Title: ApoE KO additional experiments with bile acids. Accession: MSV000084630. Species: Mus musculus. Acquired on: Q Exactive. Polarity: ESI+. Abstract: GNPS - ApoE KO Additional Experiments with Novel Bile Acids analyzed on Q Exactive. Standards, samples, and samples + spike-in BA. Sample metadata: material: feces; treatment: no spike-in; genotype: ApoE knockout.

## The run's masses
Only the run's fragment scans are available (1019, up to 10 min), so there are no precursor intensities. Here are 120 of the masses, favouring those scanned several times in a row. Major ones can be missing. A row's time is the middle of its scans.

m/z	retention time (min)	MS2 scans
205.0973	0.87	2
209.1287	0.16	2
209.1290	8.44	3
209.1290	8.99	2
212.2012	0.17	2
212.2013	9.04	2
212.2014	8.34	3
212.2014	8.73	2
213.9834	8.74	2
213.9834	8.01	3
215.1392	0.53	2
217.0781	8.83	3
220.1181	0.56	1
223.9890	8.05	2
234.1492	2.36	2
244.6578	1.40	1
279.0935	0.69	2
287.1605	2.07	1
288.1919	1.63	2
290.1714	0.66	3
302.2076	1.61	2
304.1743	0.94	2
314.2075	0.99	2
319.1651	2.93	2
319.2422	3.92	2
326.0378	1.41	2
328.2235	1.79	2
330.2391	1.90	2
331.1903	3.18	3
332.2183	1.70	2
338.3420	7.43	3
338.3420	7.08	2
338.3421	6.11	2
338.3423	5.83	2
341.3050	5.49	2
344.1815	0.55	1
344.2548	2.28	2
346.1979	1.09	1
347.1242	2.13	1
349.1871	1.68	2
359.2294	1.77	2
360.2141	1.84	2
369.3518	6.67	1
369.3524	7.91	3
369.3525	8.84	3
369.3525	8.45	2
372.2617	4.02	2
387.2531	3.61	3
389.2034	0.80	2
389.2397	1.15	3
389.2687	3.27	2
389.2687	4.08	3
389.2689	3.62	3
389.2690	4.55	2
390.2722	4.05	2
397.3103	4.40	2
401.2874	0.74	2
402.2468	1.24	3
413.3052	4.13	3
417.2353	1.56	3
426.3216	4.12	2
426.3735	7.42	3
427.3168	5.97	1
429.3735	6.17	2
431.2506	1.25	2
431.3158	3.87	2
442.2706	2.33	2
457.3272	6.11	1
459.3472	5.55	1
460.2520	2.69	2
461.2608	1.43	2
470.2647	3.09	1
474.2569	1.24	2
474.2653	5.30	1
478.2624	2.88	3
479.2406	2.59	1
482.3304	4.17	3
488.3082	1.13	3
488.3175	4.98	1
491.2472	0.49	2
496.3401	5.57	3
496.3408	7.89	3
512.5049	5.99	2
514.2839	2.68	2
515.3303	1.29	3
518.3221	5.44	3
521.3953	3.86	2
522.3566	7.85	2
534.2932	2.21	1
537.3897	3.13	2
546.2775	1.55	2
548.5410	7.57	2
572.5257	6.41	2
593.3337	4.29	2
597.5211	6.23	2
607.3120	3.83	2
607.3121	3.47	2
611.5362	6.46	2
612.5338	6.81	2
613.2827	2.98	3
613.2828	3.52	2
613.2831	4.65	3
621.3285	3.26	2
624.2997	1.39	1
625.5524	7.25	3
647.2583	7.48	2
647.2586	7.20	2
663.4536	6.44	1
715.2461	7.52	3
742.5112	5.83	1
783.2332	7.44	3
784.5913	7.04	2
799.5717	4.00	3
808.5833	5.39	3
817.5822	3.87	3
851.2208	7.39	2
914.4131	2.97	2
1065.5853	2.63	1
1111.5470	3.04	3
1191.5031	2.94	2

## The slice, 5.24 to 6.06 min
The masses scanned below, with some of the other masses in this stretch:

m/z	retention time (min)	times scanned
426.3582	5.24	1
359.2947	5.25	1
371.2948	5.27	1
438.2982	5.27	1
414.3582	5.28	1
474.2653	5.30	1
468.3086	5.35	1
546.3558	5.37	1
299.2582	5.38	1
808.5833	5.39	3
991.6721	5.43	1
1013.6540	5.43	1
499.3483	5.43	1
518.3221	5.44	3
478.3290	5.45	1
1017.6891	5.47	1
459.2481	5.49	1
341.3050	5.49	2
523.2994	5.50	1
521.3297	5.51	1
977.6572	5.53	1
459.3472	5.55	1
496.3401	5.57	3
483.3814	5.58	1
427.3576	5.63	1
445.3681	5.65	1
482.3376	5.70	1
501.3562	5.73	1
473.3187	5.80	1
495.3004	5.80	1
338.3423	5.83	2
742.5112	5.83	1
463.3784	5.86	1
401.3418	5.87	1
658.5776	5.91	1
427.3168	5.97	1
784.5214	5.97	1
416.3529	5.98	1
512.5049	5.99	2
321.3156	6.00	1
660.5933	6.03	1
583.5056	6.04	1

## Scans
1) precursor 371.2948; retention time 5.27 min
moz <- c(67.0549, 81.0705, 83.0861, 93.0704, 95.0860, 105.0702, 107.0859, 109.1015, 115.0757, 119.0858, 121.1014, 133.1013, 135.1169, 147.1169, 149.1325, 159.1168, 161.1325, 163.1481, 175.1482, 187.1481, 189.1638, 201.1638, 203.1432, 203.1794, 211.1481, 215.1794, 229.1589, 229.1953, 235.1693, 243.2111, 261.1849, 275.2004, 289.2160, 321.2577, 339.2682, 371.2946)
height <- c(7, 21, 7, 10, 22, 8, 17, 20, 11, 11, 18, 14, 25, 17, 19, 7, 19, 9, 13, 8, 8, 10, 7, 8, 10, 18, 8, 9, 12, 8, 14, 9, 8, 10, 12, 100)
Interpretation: [M+H-2H2O]+ of C25H42O4; probably Methyl Deoxycholate, COC(=O)CCC(C)C1CCC2C3CCC4CC(O)CCC4(C)C3CC(O)C12C or a near isomer. Confidence 0.84.
Assigned peaks:
  m/z 67.0549 C5H7+
  m/z 81.0705 C6H9+
  m/z 83.0861 C6H11+
  m/z 93.0704 C7H9+
  m/z 95.0860 C7H11+
  m/z 105.0702 C8H9+
  m/z 107.0859 C8H11+
  m/z 109.1015 C8H13+
  m/z 115.0757 C6H11O2+
  m/z 119.0858 C9H11+
  m/z 121.1014 C9H13+
  m/z 133.1013 C10H13+
  m/z 135.1169 C10H15+
  m/z 147.1169 C11H15+
  m/z 149.1325 C11H17+
  m/z 159.1168 C12H15+
  m/z 161.1325 C12H17+
  m/z 163.1481 C12H19+
  m/z 175.1482 C13H19+
  m/z 187.1481 C14H19+
  m/z 189.1638 C14H21+
  m/z 201.1638 C15H21+
  m/z 203.1432 C14H19O+
  m/z 203.1794 C15H23+
  m/z 211.1481 C16H19+
  m/z 215.1794 C16H23+
  m/z 229.1589 C16H21O+
  m/z 229.1953 C17H25+
  m/z 235.1693 C15H23O2+
  m/z 243.2111 C18H27+
  m/z 261.1849 C17H25O2+
  m/z 275.2004 C18H27O2+ (loss of C7H12)
  m/z 289.2160 C19H29O2+ (loss of C6H10)
  m/z 321.2577 C24H33+
  m/z 339.2682 C24H35O+ (loss of CH4O)
  m/z 371.2946 C25H39O2+ precursor
Ranked candidates:
  48% Methyl Deoxycholate, COC(=O)CCC(C)C1CCC2C3CCC4CC(O)CCC4(C)C3CC(O)C12C as [M+H-2H2O]+
  6% COC(=O)CCC(C)C1CCC2C3C(O)CC4CC(O)CCC4(C)C3CCC12C as [M+H-2H2O]+
  5% COC(=O)CCC(C)C1CCC2C3CCC4C=CCCC4(C)C3CC(O)C12C as [M+H-H2O]+
  5% COC(=O)CCC(C)C1CCC2C3CCC4CC(O)CCC4(C)C3C(O)CC12C as [M+H-2H2O]+
  3% CC(CCC(=O)O)C1(C)CCC2C3C(O)CC4CC(O)CCC4(C)C3CCC21C as [M+H-2H2O]+
  33% none of these

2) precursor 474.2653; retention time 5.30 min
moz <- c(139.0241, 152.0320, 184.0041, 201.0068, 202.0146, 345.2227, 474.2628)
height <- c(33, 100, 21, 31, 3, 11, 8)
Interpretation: Likely formula C25H41NO4S ([M+Na]+, ion C25H41NNaO4S+). Confidence 0.87.
Assigned peaks:
  m/z 152.0320 C5H7NNaO3+
  m/z 345.2227 C20H34NaOS+
  m/z 474.2628 C25H41NNaO4S+ precursor
Ranked candidates for C25H41NO4S [M+Na]+:
  48% CC(=O)NC(CS(=O)CC=C(C)CCC=C(C)CCC=C(C)CCC=C(C)C)C(=O)O
  52% none of these

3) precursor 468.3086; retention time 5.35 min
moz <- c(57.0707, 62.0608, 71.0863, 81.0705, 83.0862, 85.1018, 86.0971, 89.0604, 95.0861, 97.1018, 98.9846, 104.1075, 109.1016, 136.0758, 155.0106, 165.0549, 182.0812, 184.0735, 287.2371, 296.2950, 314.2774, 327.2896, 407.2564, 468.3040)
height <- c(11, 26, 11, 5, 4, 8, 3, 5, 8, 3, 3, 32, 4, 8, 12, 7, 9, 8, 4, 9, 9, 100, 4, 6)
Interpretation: The ion is C22H47NO7P+. Confidence 1.00. Likely class: Glycerophospholipids.
Assigned peaks:
  m/z 57.0707 C4H9+
  m/z 62.0608 C2H8NO+
  m/z 71.0863 C5H11+
  m/z 81.0705 C6H9+
  m/z 83.0862 C6H11+
  m/z 85.1018 C6H13+
  m/z 89.0604 C4H9O2+
  m/z 95.0861 C7H11+
  m/z 104.1075 C5H14NO+
  m/z 109.1016 C8H13+
  m/z 136.0758 C8H10NO+
  m/z 155.0106 C3H8O5P+
  m/z 165.0549 C9H9O3+
  m/z 182.0812 C9H12NO3+
  m/z 184.0735 C5H15NO4P+
  m/z 296.2950 C19H38NO+
  m/z 327.2896 C20H39O3+
  m/z 407.2564 C20H40O6P+ (loss of C2H7NO)
  m/z 468.3040 C22H47NO7P+ precursor

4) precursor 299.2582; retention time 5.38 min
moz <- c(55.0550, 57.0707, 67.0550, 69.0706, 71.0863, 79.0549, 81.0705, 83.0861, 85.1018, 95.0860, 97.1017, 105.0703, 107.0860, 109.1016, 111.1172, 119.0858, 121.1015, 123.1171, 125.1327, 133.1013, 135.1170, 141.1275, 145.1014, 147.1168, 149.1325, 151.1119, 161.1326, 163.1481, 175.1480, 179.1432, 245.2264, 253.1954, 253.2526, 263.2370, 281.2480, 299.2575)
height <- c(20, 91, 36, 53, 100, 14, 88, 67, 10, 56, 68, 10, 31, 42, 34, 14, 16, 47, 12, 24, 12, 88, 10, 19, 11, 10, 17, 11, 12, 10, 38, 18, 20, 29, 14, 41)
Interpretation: Likely formula C18H34O3 ([M+H]+, ion C18H35O3+). Confidence 0.83. Likely class: Fatty Acyls.
Assigned peaks:
  m/z 55.0550 C4H7+
  m/z 57.0707 C4H9+
  m/z 67.0550 C5H7+
  m/z 69.0706 C5H9+
  m/z 71.0863 C5H11+
  m/z 79.0549 C6H7+
  m/z 81.0705 C6H9+
  m/z 83.0861 C6H11+
  m/z 85.1018 C6H13+
  m/z 95.0860 C7H11+
  m/z 97.1017 C7H13+
  m/z 105.0703 C8H9+
  m/z 107.0860 C8H11+
  m/z 109.1016 C8H13+
  m/z 111.1172 C8H15+
  m/z 119.0858 C9H11+
  m/z 121.1015 C9H13+
  m/z 123.1171 C9H15+
  m/z 125.1327 C9H17+
  m/z 133.1013 C10H13+
  m/z 135.1170 C10H15+
  m/z 141.1275 C9H17O+
  m/z 145.1014 C11H13+
  m/z 147.1168 C11H15+
  m/z 149.1325 C11H17+
  m/z 151.1119 C10H15O+
  m/z 161.1326 C12H17+
  m/z 163.1481 C12H19+
  m/z 245.2264 C18H29+ (loss of 3 H2O)
  m/z 253.2526 C17H33O+ (loss of CH2O2)
  m/z 263.2370 C18H31O+ (loss of 2 H2O)
  m/z 281.2480 C18H33O2+ (loss of H2O)
  m/z 299.2575 C18H35O3+ precursor
Ranked candidates for C18H34O3 [M+H]+:
  46% 9-Oxooctadecanoic acid, CCCCCCCCCC(=O)CCCCCCCC(=O)O
  5% 10-Oxooctadecanoic acid, CCCCCCCCC(=O)CCCCCCCCC(=O)O
  4% FA 18:1+1O, CCCCCCCCC1OC1CCCCCCCC(=O)O
  45% none of these

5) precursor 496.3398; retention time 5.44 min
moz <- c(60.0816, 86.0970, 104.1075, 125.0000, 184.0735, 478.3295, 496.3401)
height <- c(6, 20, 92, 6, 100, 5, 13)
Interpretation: lysophosphatidylcholine; LPC 16:0; C24H50NO7P; [M+H]+.
Assigned peaks:
  m/z 60.0816 C3H10N+
  m/z 86.0970 C5H12N+
  m/z 104.1075 C5H14NO+
  m/z 125.0000 C2H6O4P+
  m/z 184.0735 C5H15NO4P+
  m/z 478.3295 C24H49NO6P+ (loss of H2O)
  m/z 496.3401 C24H51NO7P+ precursor

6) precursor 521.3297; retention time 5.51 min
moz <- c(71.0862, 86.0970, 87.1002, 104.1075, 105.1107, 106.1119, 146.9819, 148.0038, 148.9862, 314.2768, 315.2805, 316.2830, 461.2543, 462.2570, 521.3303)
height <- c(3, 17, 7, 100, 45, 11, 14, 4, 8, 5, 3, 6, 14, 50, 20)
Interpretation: Neutral losses: C3H9N to 462.2570. Fragments with one fitting formula: 104.1075 C5H14NO+, 86.0970 C5H12N+. No formula scored well. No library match.

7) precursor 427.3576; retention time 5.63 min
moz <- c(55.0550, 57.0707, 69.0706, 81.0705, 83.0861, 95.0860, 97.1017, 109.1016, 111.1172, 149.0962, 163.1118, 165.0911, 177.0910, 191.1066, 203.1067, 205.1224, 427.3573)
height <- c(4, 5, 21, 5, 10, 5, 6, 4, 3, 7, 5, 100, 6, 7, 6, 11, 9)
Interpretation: The ion is C29H47O2+. Confidence 0.99. Likely class: Prenol lipids.
Assigned peaks:
  m/z 57.0707 C4H9+
  m/z 69.0706 C5H9+
  m/z 81.0705 C6H9+
  m/z 83.0861 C6H11+
  m/z 95.0860 C7H11+
  m/z 97.1017 C7H13+
  m/z 149.0962 C10H13O+
  m/z 163.1118 C11H15O+
  m/z 165.0911 C10H13O2+
  m/z 177.0910 C11H13O2+
  m/z 191.1066 C12H15O2+
  m/z 203.1067 C13H15O2+
  m/z 205.1224 C13H17O2+
  m/z 427.3573 C29H47O2+ precursor

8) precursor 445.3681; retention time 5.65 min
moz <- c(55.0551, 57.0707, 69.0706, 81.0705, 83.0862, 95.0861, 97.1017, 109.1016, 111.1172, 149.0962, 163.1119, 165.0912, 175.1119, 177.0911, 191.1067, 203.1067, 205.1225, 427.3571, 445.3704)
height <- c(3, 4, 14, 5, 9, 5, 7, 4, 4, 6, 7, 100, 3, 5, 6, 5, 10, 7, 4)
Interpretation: The ion is C29H49O3+. Confidence 1.00.
Assigned peaks:
  m/z 57.0707 C4H9+
  m/z 69.0706 C5H9+
  m/z 81.0705 C6H9+
  m/z 83.0862 C6H11+
  m/z 95.0861 C7H11+
  m/z 97.1017 C7H13+
  m/z 149.0962 C10H13O+
  m/z 163.1119 C11H15O+
  m/z 165.0912 C10H13O2+
  m/z 177.0911 C11H13O2+
  m/z 191.1067 C12H15O2+
  m/z 203.1067 C13H15O2+
  m/z 205.1225 C13H17O2+
  m/z 427.3571 C29H47O2+ (loss of H2O)
  m/z 445.3704 C29H49O3+ precursor

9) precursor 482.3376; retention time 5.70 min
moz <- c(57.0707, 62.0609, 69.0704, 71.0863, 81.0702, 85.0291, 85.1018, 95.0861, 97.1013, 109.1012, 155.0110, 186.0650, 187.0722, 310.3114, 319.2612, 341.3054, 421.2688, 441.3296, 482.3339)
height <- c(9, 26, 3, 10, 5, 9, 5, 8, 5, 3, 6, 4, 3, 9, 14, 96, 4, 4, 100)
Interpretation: Fragments with one fitting formula: 95.0861 C7H11+, 85.1018 C6H13+, 85.0291 C4H5O2+. No formula scored well. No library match.

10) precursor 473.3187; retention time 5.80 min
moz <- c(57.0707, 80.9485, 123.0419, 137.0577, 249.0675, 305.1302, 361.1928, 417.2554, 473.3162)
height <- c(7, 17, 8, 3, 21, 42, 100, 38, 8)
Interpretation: Likely formula C29H45O3P ([M+H]+, ion C29H46O3P+). Confidence 0.90. Likely class: Benzene and substituted derivatives.
Assigned peaks:
  m/z 57.0707 C4H9+
  m/z 249.0675 C13H14O3P+
  m/z 305.1302 C17H22O3P+
  m/z 361.1928 C21H30O3P+
  m/z 417.2554 C25H38O3P+ (loss of C4H8)
  m/z 473.3162 C29H46O3P+ precursor
Ranked candidates for C29H45O3P [M+H]+:
  25% CC(C)(C)c1ccc(OP(C)(=O)Oc2ccc(C(C)(C)C)cc2C(C)(C)C)c(C(C)(C)C)c1
  14% bis(2,4-ditert-butylphenyl) methyl phosphite, COP(Oc1ccc(C(C)(C)C)cc1C(C)(C)C)Oc1ccc(C(C)(C)C)cc1C(C)(C)C
  11% Cc1cc(C(C)(C)C)c(OP(O)Oc2ccc(C(C)(C)C)cc2C(C)(C)C)c(C(C)(C)C)c1
  50% none of these

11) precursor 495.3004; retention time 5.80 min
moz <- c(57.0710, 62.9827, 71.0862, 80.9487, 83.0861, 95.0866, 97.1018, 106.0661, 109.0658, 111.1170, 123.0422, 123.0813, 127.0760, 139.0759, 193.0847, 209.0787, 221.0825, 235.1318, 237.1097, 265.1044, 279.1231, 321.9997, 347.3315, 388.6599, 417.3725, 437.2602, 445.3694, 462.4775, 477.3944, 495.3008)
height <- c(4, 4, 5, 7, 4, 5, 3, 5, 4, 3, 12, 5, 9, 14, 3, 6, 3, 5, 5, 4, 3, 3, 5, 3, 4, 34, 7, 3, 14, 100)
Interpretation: Elutes with scan 10, and the two masses fit one molecule, C29H45O3P, as [M+H]+ there and [M+Na]+ here. The ion is then C29H45NaO3P+.

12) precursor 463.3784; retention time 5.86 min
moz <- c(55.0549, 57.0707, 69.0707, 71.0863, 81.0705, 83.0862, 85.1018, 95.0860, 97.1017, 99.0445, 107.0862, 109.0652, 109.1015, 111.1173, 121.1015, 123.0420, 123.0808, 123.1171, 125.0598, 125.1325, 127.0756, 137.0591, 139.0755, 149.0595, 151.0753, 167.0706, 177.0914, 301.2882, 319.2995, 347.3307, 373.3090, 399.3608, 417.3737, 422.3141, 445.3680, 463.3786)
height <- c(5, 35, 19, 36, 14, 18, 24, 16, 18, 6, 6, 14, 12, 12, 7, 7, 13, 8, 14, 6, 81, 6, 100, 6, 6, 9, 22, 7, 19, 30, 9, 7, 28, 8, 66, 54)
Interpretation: The ion is C29H51O4+. Confidence 0.98.
Assigned peaks:
  m/z 55.0549 C4H7+
  m/z 57.0707 C4H9+
  m/z 69.0707 C5H9+
  m/z 71.0863 C5H11+
  m/z 81.0705 C6H9+
  m/z 83.0862 C6H11+
  m/z 85.1018 C6H13+
  m/z 95.0860 C7H11+
  m/z 97.1017 C7H13+
  m/z 99.0445 C5H7O2+
  m/z 107.0862 C8H11+
  m/z 109.0652 C7H9O+
  m/z 109.1015 C8H13+
  m/z 111.1173 C8H15+
  m/z 121.1015 C9H13+
  m/z 123.0808 C8H11O+
  m/z 123.1171 C9H15+
  m/z 125.0598 C7H9O2+
  m/z 125.1325 C9H17+
  m/z 127.0756 C7H11O2+
  m/z 137.0591 C8H9O2+
  m/z 139.0755 C8H11O2+
  m/z 149.0595 C9H9O2+
  m/z 151.0753 C9H11O2+
  m/z 167.0706 C9H11O3+
  m/z 177.0914 C11H13O2+
  m/z 301.2882 C22H37+
  m/z 319.2995 C22H39O+
  m/z 347.3307 C24H43O+
  m/z 417.3737 C28H49O2+ (loss of CH2O2)
  m/z 445.3680 C29H49O3+ (loss of H2O)
  m/z 463.3786 C29H51O4+ precursor

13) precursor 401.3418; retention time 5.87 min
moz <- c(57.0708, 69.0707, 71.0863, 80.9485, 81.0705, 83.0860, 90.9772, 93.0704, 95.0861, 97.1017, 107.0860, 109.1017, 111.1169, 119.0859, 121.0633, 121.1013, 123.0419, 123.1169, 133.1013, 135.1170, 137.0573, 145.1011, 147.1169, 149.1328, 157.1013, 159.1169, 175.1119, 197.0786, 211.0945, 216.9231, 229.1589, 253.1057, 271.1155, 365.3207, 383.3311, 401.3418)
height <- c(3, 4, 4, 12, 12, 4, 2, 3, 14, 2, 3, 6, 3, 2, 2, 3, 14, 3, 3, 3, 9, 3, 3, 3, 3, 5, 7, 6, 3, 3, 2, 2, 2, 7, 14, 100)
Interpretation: Likely formula C27H44O2 ([M+H]+, ion C27H45O2+). Confidence 1.00. Likely class: Steroids and steroid derivatives.
Assigned peaks:
  m/z 57.0708 C4H9+
  m/z 69.0707 C5H9+
  m/z 71.0863 C5H11+
  m/z 81.0705 C6H9+
  m/z 83.0860 C6H11+
  m/z 93.0704 C7H9+
  m/z 95.0861 C7H11+
  m/z 97.1017 C7H13+
  m/z 107.0860 C8H11+
  m/z 109.1017 C8H13+
  m/z 111.1169 C8H15+
  m/z 119.0859 C9H11+
  m/z 121.1013 C9H13+
  m/z 123.1169 C9H15+
  m/z 133.1013 C10H13+
  m/z 135.1170 C10H15+
  m/z 145.1011 C11H13+
  m/z 147.1169 C11H15+
  m/z 149.1328 C11H17+
  m/z 157.1013 C12H13+
  m/z 159.1169 C12H15+
  m/z 175.1119 C12H15O+
  m/z 229.1589 C16H21O+
  m/z 365.3207 C27H41+ (loss of 2 H2O)
  m/z 383.3311 C27H43O+ (loss of H2O)
  m/z 401.3418 C27H45O2+ precursor

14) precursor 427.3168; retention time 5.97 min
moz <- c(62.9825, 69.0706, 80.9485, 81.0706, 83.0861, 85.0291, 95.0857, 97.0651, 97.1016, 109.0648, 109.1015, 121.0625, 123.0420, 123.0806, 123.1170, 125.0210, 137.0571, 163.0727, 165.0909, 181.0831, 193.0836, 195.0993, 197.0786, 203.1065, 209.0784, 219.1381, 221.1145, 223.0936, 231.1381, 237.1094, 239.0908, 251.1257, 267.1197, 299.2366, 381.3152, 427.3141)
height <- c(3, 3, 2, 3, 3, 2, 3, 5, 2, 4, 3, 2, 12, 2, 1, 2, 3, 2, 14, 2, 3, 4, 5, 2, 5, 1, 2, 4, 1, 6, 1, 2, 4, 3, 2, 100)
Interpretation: Fragments with one fitting formula: 123.1170 C9H15+, 123.0806 C8H11O+, 109.1015 C8H13+, 109.0648 C7H9O+, 97.1016 C7H13+, 97.0651 C6H9O+, 95.0857 C7H11+, 85.0291 C4H5O2+, 83.0861 C6H11+, 81.0706 C6H9+, 69.0706 C5H9+. No formula scored well. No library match.

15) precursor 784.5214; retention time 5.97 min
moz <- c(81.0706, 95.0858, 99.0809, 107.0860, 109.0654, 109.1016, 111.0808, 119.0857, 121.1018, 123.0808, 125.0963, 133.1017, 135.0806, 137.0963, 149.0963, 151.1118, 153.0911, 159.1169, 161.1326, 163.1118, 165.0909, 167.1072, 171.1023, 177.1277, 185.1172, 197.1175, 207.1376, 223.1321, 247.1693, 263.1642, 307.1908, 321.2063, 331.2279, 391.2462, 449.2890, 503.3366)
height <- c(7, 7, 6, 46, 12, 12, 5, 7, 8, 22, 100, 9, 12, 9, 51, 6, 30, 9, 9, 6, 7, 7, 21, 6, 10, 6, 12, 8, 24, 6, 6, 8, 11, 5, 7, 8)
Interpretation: Likely formula C42H70O12 ([M+NH4]+, ion C42H74NO12+). Confidence 0.96.
Assigned peaks:
  m/z 81.0706 C6H9+
  m/z 95.0858 C7H11+
  m/z 99.0809 C6H11O+
  m/z 107.0860 C8H11+
  m/z 109.0654 C7H9O+
  m/z 109.1016 C8H13+
  m/z 111.0808 C7H11O+
  m/z 119.0857 C9H11+
  m/z 121.1018 C9H13+
  m/z 123.0808 C8H11O+
  m/z 125.0963 C8H13O+
  m/z 133.1017 C10H13+
  m/z 135.0806 C9H11O+
  m/z 137.0963 C9H13O+
  m/z 149.0963 C10H13O+
  m/z 151.1118 C10H15O+
  m/z 153.0911 C9H13O2+
  m/z 159.1169 C12H15+
  m/z 161.1326 C12H17+
  m/z 163.1118 C11H15O+
  m/z 165.0909 C10H13O2+
  m/z 167.1072 C10H15O2+
  m/z 171.1023 C9H15O3+
  m/z 177.1277 C12H17O+
  m/z 185.1172 C10H17O3+
  m/z 197.1175 C11H17O3+
  m/z 207.1376 C13H19O2+
  m/z 247.1693 C16H23O2+
  m/z 263.1642 C16H23O3+
  m/z 307.1908 C18H27O4+
  m/z 321.2063 C19H29O4+
  m/z 331.2279 C21H31O3+
  m/z 449.2890 C26H41O6+
  m/z 503.3366 C30H47O6+
Ranked candidates for C42H70O12 [M+NH4]+:
  26% COC1CC(CC2CCC(C)C(C(C)C(=O)O)O2)OC2(OC(C)(C3CCC(C)(C4OC(C5OC(O)(COC(C)=O)C(C)CC5C)CC4C)O3)CC2C)C1C
  3% CCC(C(=O)O)C1CC(O)C(C)C(C(C)C(O)C(C)C(=O)C(CC)C2OC3(C=CC(O)C4(CCC(C)(C5CCC(O)(CC)C(C)O5)O4)O3)C(C)CC2C)O1
  3% CCC(C(=O)OO)C1CCC(C)C(C(C)C(O)C(C)C(=O)C(CC)C2OC3(C=CC(O)C4(CCC(C)(C5CCC(O)(CC)C(C)O5)O4)O3)C(C)CC2C)O1
  68% none of these

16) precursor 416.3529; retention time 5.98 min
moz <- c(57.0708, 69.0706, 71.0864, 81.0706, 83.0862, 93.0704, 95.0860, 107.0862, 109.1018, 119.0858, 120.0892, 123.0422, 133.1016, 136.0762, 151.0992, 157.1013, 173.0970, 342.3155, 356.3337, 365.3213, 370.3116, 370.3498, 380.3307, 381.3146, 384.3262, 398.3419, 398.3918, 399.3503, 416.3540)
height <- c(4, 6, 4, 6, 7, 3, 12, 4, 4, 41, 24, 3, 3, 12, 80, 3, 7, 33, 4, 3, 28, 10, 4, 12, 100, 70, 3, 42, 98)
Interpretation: Likely formula C27H45NO2 ([M+H]+, ion C27H46NO2+). Confidence 0.87. Likely class: Steroids and steroid derivatives.
Assigned peaks:
  m/z 57.0708 C4H9+
  m/z 69.0706 C5H9+
  m/z 71.0864 C5H11+
  m/z 81.0706 C6H9+
  m/z 83.0862 C6H11+
  m/z 95.0860 C7H11+
  m/z 109.1018 C8H13+
  m/z 119.0858 C9H11+
  m/z 136.0762 C8H10NO+
  m/z 151.0992 C9H13NO+•
  m/z 173.0970 C12H13O+
  m/z 342.3155 C24H40N+ (loss of C3H6O2)
  m/z 370.3116 C25H40NO+ (loss of C2H6O)
  m/z 381.3146 C27H41O+ (loss of H2O + NH3)
  m/z 384.3262 C26H42NO+ (loss of CH4O)
  m/z 398.3419 C27H44NO+ (loss of H2O)
  m/z 399.3503 C27H45NO+•
  m/z 416.3540 C27H46NO2+ precursor
Ranked candidates for C27H45NO2 [M+H]+:
  6% CC(C)CCCC(C)C1CCC2C3CCC4CC(=NO)C5OC5C4(C)C3CCC12C
  4% CC(C)CCCC(C)C1CCC2C3CC(=NO)C4=CC(O)CCC4(C)C3CCC12C
  90% none of these

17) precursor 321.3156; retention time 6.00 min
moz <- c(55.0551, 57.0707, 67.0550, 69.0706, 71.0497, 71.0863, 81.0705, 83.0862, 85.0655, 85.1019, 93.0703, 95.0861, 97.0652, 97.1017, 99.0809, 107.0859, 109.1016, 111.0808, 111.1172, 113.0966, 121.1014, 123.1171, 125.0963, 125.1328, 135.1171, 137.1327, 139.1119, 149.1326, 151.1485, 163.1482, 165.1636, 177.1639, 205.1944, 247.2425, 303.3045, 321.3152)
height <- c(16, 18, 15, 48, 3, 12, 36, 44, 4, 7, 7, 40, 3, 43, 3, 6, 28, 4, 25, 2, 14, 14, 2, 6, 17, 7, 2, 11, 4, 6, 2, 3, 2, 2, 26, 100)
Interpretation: The ion is C22H41O+. Confidence 1.00.
Assigned peaks:
  m/z 55.0551 C4H7+
  m/z 57.0707 C4H9+
  m/z 67.0550 C5H7+
  m/z 69.0706 C5H9+
  m/z 71.0497 C4H7O+
  m/z 71.0863 C5H11+
  m/z 81.0705 C6H9+
  m/z 83.0862 C6H11+
  m/z 85.0655 C5H9O+
  m/z 85.1019 C6H13+
  m/z 93.0703 C7H9+
  m/z 95.0861 C7H11+
  m/z 97.0652 C6H9O+
  m/z 97.1017 C7H13+
  m/z 99.0809 C6H11O+
  m/z 107.0859 C8H11+
  m/z 109.1016 C8H13+
  m/z 111.0808 C7H11O+
  m/z 111.1172 C8H15+
  m/z 121.1014 C9H13+
  m/z 123.1171 C9H15+
  m/z 125.1328 C9H17+
  m/z 135.1171 C10H15+
  m/z 137.1327 C10H17+
  m/z 139.1119 C9H15O+
  m/z 149.1326 C11H17+
  m/z 151.1485 C11H19+
  m/z 163.1482 C12H19+
  m/z 165.1636 C12H21+
  m/z 177.1639 C13H21+
  m/z 205.1944 C15H25+
  m/z 247.2425 C18H31+ (loss of C4H10O)
  m/z 303.3045 C22H39+ (loss of H2O)
  m/z 321.3152 C22H41O+ precursor

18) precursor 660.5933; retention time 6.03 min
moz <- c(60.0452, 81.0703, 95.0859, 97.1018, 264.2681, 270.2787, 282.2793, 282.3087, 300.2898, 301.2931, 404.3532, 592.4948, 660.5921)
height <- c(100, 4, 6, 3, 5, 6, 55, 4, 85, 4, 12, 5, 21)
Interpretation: Likely the lipid Cer 42:4;O3 (C42H77NO4, [M+H]+). Confidence 0.80.
Assigned peaks:
  m/z 60.0452 C2H6NO+
  m/z 81.0703 C6H9+
  m/z 95.0859 C7H11+
  m/z 264.2681 C18H34N+
  m/z 270.2787 C17H36NO+
  m/z 282.2793 C18H36NO+
  m/z 300.2898 C18H38NO2+
  m/z 404.3532 C26H46NO2+
  m/z 660.5921 C42H78NO4+ precursor

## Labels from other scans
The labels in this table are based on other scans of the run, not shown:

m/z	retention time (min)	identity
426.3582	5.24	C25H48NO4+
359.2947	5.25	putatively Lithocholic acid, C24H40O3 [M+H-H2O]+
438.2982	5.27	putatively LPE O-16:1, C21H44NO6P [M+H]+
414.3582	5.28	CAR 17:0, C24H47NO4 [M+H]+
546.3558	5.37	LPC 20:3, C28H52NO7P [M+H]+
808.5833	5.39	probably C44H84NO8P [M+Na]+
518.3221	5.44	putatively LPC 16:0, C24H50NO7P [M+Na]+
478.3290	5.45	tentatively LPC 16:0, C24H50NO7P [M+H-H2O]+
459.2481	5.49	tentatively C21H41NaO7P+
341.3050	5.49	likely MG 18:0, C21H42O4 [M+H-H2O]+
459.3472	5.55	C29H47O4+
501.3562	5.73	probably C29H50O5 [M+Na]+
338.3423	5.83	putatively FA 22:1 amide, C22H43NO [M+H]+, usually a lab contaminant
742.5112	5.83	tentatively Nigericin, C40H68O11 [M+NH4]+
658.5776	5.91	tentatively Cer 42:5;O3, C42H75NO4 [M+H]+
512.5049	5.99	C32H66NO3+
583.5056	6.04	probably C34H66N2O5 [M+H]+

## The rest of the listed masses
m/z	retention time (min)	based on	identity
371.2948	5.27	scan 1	likely Methyl Deoxycholate or an isomer, C25H42O4 [M+H-2H2O]+
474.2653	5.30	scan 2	probably C25H41NO4S [M+Na]+
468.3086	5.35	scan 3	C22H47NO7P+
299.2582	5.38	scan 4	probably C18H34O3 [M+H]+
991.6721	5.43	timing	probably [2M+H]+ of the molecule that gives 518.3221 (putatively LPC 16:0)
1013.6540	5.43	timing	probably [2M+Na]+ of the molecule that gives 518.3221 (putatively LPC 16:0)
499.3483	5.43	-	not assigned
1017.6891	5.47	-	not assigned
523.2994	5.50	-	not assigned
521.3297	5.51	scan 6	not assigned
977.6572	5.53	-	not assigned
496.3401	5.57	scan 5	LPC 16:0, C24H50NO7P [M+H]+
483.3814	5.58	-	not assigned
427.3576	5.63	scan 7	C29H47O2+
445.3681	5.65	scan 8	C29H49O3+
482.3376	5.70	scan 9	not assigned
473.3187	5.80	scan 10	probably C29H45O3P [M+H]+
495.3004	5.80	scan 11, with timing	probably [M+Na]+ of the molecule that gives 473.3187 (C29H45O3P)
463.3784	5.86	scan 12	C29H51O4+
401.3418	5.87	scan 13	probably C27H44O2 [M+H]+
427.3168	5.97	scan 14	not assigned
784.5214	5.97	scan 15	probably C42H70O12 [M+NH4]+
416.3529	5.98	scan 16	probably C27H45NO2 [M+H]+
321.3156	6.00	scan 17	C22H41O+
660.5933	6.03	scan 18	likely Cer 42:4;O3, C42H77NO4 [M+H]+

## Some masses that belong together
- At 5.44 min, 3 masses probably come from one molecule, putatively LPC 16:0 (C24H50NO7P): 518.3221 [M+Na]+, 991.6721 [2M+H]+ and 1013.6540 [2M+Na]+.
- At 5.80 min, 2 masses probably come from one molecule, C29H45O3P: 473.3187 [M+H]+ and 495.3004 [M+Na]+.